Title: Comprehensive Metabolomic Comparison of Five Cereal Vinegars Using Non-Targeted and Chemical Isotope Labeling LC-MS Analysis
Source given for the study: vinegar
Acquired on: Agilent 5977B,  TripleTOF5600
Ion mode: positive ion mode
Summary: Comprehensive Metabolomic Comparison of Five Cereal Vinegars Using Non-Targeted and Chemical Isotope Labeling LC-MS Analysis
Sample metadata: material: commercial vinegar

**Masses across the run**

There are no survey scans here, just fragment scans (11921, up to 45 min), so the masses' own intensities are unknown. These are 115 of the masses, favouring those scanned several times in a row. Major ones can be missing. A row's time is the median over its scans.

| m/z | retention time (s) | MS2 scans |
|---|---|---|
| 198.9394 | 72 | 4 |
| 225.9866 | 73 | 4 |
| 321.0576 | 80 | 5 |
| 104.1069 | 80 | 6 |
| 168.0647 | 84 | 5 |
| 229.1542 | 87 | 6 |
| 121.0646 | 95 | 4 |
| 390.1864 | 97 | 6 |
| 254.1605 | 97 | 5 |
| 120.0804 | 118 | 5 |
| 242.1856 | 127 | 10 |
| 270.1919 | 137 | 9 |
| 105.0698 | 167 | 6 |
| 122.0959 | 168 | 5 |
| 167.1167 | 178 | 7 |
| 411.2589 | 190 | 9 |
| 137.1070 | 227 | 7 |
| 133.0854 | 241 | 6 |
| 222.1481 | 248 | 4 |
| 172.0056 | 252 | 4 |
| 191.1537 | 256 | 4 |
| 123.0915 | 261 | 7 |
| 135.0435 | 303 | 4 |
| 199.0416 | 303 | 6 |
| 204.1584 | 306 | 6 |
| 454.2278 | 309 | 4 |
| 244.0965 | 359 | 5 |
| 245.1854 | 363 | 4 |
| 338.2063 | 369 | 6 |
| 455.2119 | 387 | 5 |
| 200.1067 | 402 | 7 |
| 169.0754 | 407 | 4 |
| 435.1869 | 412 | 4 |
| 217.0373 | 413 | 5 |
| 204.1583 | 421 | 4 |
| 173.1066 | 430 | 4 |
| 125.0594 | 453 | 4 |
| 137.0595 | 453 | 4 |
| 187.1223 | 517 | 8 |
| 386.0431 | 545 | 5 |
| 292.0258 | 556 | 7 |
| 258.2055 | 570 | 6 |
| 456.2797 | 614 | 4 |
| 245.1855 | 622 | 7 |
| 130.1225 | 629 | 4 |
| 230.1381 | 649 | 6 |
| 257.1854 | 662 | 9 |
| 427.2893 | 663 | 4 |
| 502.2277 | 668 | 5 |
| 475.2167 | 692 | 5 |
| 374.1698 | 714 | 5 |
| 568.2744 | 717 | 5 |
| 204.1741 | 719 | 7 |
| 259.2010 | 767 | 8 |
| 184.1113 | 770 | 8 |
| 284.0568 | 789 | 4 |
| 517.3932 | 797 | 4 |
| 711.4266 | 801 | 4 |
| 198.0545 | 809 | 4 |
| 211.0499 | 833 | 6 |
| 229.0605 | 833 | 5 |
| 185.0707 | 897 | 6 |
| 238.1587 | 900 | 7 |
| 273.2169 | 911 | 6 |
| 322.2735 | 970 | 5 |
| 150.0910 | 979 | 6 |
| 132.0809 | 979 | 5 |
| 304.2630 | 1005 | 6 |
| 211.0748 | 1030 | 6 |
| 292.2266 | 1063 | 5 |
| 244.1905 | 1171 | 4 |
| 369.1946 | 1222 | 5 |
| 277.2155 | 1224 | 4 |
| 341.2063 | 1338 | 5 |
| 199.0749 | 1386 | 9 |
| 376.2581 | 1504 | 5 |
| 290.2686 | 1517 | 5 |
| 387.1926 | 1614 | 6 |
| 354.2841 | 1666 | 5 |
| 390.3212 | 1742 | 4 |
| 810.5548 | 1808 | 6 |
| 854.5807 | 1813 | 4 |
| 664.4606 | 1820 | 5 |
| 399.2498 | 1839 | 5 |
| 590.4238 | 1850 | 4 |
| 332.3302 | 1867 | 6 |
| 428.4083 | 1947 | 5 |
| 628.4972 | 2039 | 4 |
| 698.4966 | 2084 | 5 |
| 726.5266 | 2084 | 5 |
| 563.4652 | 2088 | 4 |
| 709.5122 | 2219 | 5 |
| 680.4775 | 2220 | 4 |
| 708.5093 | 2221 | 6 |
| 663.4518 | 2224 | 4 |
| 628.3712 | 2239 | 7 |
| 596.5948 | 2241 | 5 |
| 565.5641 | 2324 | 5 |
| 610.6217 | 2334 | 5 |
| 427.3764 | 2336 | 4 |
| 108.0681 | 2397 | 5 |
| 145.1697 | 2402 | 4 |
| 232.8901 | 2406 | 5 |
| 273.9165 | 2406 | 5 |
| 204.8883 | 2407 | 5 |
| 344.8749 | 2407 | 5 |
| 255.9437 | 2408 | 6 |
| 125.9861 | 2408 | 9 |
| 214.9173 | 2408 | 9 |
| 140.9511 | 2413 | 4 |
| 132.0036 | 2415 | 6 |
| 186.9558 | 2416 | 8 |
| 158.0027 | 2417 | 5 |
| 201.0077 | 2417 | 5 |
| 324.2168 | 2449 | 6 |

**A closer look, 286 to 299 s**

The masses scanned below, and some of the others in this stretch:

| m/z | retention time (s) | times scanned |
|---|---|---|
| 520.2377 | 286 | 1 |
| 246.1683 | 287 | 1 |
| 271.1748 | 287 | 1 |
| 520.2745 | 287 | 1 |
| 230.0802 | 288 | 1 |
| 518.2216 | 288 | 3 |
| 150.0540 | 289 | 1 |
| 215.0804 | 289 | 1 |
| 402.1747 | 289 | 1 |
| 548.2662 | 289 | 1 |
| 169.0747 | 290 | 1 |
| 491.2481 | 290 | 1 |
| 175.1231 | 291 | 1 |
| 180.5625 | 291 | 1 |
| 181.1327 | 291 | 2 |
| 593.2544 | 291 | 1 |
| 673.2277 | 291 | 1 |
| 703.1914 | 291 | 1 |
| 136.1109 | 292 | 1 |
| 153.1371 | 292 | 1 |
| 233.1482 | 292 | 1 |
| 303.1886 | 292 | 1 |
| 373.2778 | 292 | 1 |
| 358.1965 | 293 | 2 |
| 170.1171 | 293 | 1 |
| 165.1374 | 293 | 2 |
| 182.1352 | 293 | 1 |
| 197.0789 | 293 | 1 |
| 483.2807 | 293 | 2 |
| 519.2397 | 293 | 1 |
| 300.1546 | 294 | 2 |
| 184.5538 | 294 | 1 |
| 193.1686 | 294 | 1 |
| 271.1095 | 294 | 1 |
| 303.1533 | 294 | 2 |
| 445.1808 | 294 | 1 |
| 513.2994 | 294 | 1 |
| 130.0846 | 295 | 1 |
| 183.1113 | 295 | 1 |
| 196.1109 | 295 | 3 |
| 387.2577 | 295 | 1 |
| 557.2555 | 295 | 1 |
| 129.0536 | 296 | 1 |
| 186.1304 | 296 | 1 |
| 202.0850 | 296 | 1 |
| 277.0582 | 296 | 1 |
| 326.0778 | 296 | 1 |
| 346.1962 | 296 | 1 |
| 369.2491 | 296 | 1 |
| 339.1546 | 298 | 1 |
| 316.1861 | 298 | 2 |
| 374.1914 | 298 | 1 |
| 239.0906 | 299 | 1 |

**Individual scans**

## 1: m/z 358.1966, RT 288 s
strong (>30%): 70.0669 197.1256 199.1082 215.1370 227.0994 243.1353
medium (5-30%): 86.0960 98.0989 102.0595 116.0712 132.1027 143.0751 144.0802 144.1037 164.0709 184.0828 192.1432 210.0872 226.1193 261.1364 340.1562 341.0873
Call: Low-mass fragments fit 132.1027 C6H14NO2+, 116.0712 C5H10NO2+, 86.0960 C5H12N+. Commonly read as 86.0960 (leucine or isoleucine immonium), though other structures fit.

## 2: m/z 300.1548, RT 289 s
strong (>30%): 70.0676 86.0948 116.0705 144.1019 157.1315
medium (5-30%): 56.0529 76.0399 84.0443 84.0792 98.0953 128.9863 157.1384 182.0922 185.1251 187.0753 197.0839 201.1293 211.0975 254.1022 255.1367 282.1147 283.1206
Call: Ion formula probably C13H22N3O5+. This scan alone may not settle the call.
Peaks:
- 76.0399 C2H6NO2+
- 84.0443 C4H6NO+
- 116.0705 C5H10NO2+
- 144.1019 C7H14NO2+
- 182.0922 C8H12N3O2+
- 187.0753 C12H11O2+
- 211.0975 C11H15O4+
- 254.1022 C12H16NO5+

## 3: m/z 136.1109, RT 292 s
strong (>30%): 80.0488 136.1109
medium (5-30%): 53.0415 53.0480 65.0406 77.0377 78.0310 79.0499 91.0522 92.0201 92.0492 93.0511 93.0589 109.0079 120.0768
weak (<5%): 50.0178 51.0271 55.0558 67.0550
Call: The ion is C9H14N+. May be an in-source fragment.
Peaks:
- 77.0377 C6H5+
- 80.0488 C5H6N+
- 92.0492 C6H6N+
- 136.1109 C9H14N+ precursor

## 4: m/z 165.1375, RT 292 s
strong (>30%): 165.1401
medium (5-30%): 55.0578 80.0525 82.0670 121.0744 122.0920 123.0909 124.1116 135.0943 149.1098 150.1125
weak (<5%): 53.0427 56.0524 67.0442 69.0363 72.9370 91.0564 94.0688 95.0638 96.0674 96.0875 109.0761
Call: Ion formula probably C10H17N2+. The call may need more than this one scan.

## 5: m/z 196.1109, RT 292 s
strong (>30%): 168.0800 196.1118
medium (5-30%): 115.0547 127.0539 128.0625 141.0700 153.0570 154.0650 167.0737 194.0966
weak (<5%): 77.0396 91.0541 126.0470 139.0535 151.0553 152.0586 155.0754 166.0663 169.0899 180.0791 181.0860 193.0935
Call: The ion is C14H14N+.
Peaks:
- 77.0396 C6H5+
- 91.0541 C7H7+
- 115.0547 C9H7+
- 127.0539 C10H7+
- 128.0625 C10H8+•
- 139.0535 C11H7+
- 141.0700 C11H9+
- 151.0553 C12H7+
- 153.0570 C11H7N+•
- 154.0650 C11H8N+
- 166.0663 C12H8N+
- 167.0737 C12H9N+•
- 168.0800 C12H10N+
- 196.1118 C14H14N+ precursor

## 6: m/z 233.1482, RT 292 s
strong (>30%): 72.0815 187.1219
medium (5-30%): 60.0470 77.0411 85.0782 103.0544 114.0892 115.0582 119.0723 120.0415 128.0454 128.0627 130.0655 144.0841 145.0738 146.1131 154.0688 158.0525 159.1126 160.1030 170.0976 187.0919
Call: Unassigned.

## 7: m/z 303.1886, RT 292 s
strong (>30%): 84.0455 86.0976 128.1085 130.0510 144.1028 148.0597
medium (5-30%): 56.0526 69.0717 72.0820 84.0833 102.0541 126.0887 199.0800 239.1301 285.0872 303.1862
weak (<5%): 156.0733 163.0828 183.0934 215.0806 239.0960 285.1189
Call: Low-mass fragments fit 102.0541 C4H8NO2+, 86.0976 C5H12N+, 84.0455 C4H6NO+, 72.0820 C4H10N+. Commonly read as 86.0976 (leucine or isoleucine immonium), 84.0455 (glutamate or glutamine fragment), though other structures fit.

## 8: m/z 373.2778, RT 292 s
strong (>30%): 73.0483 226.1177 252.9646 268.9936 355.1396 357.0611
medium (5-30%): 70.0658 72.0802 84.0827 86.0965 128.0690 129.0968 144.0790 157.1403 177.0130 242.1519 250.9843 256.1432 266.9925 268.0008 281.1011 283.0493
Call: Low-mass fragments fit 86.0965 C5H12N+, 72.0802 C4H10N+, 70.0658 C4H8N+. Commonly read as 86.0965 (leucine or isoleucine immonium), though other structures fit.

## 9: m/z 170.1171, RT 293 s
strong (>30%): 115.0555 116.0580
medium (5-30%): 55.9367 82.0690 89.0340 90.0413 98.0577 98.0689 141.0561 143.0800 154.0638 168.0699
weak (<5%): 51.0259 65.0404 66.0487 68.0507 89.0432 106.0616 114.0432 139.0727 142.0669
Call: Ion formula probably C9H16NO2+.

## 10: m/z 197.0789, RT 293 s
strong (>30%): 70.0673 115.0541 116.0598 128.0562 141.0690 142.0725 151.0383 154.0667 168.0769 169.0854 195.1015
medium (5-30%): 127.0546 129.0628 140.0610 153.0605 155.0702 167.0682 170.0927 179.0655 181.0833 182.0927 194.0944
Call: Ion formula probably C10H13O4+.

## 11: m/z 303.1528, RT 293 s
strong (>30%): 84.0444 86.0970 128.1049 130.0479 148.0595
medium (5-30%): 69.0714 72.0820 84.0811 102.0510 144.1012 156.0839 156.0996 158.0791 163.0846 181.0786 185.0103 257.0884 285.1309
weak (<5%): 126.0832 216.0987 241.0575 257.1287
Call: Low-mass fragments fit 86.0970 C5H12N+, 84.0811 C5H10N+, 84.0444 C4H6NO+, 72.0820 C4H10N+. Commonly read as 86.0970 (leucine or isoleucine immonium), 84.0444 (glutamate or glutamine fragment), though other structures fit.

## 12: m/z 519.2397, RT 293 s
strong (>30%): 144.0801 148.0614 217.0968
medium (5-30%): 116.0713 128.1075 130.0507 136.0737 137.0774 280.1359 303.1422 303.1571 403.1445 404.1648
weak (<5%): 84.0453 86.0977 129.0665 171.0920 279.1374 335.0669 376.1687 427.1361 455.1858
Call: Low-mass fragments fit 130.0507 C5H8NO3+, 128.1075 C7H14NO+, 116.0713 C5H10NO2+.

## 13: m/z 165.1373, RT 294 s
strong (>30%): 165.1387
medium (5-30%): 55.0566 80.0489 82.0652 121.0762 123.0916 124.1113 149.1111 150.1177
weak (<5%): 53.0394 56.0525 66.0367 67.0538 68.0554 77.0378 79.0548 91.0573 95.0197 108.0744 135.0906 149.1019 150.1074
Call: The ion is C10H17N2+.
Peaks:
- 53.0394 C4H5+
- 67.0538 C5H7+
- 77.0378 C6H5+
- 79.0548 C6H7+
- 80.0489 C5H6N+
- 82.0652 C5H8N+
- 121.0762 C7H9N2+
- 123.0916 C7H11N2+
- 124.1113 C8H14N+
- 165.1387 C10H17N2+ precursor

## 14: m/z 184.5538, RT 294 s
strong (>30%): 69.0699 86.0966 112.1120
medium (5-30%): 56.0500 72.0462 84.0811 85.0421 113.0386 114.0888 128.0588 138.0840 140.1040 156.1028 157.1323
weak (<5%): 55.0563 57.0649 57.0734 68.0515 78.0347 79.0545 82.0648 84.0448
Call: No annotation.

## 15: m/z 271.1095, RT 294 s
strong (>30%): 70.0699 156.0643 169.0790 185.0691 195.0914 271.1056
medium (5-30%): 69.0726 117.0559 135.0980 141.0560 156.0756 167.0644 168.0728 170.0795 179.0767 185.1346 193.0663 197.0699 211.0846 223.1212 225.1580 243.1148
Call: Precursor loses CO to 243.1148.

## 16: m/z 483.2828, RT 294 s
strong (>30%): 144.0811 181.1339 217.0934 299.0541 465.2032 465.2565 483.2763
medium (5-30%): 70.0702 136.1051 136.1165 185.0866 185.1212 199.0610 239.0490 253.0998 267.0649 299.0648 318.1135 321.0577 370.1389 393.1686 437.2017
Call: Low-mass fragments fit 144.0811 C10H10N+. Formula candidates: C28H39N2O5+ 0.08.

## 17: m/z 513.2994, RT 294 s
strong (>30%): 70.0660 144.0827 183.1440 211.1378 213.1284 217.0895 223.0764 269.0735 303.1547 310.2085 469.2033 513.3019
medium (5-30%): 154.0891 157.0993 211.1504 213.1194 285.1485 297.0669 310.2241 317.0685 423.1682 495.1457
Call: Precursor loses C8H13NO5 to 310.2241. Low-mass fragments fit 70.0660 C4H8N+. Commonly read as 70.0660 (proline immonium), though other structures fit.

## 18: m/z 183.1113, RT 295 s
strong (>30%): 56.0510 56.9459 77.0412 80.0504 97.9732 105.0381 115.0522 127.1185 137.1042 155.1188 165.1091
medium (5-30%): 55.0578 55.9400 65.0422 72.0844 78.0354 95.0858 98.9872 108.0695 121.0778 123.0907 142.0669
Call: Ion formula probably C9H15N2O2+. The call may need more than this one scan. Some main peaks are unassigned, so the spectrum may be mixed.

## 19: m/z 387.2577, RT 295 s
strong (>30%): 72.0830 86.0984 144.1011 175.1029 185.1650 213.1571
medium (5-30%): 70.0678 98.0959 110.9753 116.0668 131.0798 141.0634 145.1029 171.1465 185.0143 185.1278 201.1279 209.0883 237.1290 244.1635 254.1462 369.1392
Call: C18H35N4O5+; most likely C18H34N4O5 as [M+H]+. No structure assigned.

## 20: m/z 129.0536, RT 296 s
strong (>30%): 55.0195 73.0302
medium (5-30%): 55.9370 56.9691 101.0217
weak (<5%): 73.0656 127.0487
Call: Ion formula probably C6H9O3+. Some main peaks are unassigned, so the spectrum may be mixed.

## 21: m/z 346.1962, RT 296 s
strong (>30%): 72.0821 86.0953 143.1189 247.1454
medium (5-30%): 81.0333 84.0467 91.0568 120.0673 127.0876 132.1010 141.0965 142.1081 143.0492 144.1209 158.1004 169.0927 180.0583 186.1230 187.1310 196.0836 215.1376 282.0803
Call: Ion formula probably C15H28N3O6+. The call may need more than this one scan.

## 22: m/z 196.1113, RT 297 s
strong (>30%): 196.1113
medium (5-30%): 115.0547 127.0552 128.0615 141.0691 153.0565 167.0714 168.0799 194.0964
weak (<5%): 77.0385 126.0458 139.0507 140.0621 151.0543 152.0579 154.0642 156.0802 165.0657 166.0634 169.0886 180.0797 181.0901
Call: C14H14N+; most likely C14H13N as [M+H]+. No structure assigned.
Peaks:
- 77.0385 C6H5+
- 115.0547 C9H7+
- 127.0552 C10H7+
- 128.0615 C10H8+•
- 141.0691 C11H9+
- 151.0543 C12H7+
- 153.0565 C11H7N+•
- 154.0642 C11H8N+
- 156.0802 C11H10N+
- 168.0799 C12H10N+
- 169.0886 C12H11N+•
- 180.0797 C13H10N+
- 196.1113 C14H14N+ precursor

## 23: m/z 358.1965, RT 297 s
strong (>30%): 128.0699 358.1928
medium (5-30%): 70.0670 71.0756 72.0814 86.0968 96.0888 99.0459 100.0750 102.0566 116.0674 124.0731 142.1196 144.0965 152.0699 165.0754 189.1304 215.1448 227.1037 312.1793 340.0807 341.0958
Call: Low-mass fragments fit 86.0968 C5H12N+, 72.0814 C4H10N+. Commonly read as 86.0968 (leucine or isoleucine immonium), though other structures fit.

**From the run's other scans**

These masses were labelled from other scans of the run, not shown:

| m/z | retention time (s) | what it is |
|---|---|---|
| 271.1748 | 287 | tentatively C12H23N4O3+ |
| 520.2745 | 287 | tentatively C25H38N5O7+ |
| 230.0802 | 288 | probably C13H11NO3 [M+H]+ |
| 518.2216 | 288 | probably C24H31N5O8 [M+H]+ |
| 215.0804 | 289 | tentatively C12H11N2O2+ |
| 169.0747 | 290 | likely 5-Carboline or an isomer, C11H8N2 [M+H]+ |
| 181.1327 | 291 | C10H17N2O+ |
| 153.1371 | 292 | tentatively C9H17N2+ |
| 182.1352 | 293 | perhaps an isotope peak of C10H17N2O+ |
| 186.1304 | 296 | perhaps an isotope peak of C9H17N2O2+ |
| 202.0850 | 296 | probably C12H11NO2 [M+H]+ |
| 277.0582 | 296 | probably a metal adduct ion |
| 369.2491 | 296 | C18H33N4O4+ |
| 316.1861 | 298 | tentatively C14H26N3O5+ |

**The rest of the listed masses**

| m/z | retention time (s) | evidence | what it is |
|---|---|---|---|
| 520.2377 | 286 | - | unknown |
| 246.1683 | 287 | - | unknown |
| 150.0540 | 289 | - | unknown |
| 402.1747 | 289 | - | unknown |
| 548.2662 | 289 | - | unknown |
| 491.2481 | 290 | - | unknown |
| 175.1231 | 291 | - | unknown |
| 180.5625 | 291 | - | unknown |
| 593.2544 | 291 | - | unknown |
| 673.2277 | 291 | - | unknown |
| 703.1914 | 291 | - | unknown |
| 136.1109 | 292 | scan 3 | probably C9H14N+ |
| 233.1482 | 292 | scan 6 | unknown |
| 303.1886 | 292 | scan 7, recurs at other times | unknown (perhaps background, or a peak's tail) |
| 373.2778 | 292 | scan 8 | unknown |
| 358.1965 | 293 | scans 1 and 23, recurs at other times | unknown (perhaps background, or a peak's tail) |
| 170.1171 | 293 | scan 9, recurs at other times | tentatively C9H16NO2+ (perhaps background, or a peak's tail) |
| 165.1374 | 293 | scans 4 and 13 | tentatively C10H17N2+ |
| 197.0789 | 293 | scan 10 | tentatively C10H13O4+ |
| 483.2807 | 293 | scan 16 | unknown |
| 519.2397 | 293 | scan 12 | unknown |
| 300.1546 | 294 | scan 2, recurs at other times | tentatively C13H22N3O5+ (perhaps background, or a peak's tail) |
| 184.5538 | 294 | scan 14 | unknown |
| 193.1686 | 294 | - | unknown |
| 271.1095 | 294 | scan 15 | unknown |
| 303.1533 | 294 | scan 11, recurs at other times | unknown (perhaps background, or a peak's tail) |
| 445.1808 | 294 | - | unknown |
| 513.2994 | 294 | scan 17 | unknown |
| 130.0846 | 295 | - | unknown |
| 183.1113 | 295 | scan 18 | tentatively C9H15N2O2+ (the spectrum may be mixed) |
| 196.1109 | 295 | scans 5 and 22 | probably C14H13N [M+H]+ |
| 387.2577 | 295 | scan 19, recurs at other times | probably C18H34N4O5 [M+H]+ (perhaps background, or a peak's tail) |
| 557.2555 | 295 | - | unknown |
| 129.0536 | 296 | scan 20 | tentatively C6H9O3+ (the spectrum may be mixed) |
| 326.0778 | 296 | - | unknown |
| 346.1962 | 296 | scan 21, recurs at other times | tentatively C15H28N3O6+ (perhaps background, or a peak's tail) |
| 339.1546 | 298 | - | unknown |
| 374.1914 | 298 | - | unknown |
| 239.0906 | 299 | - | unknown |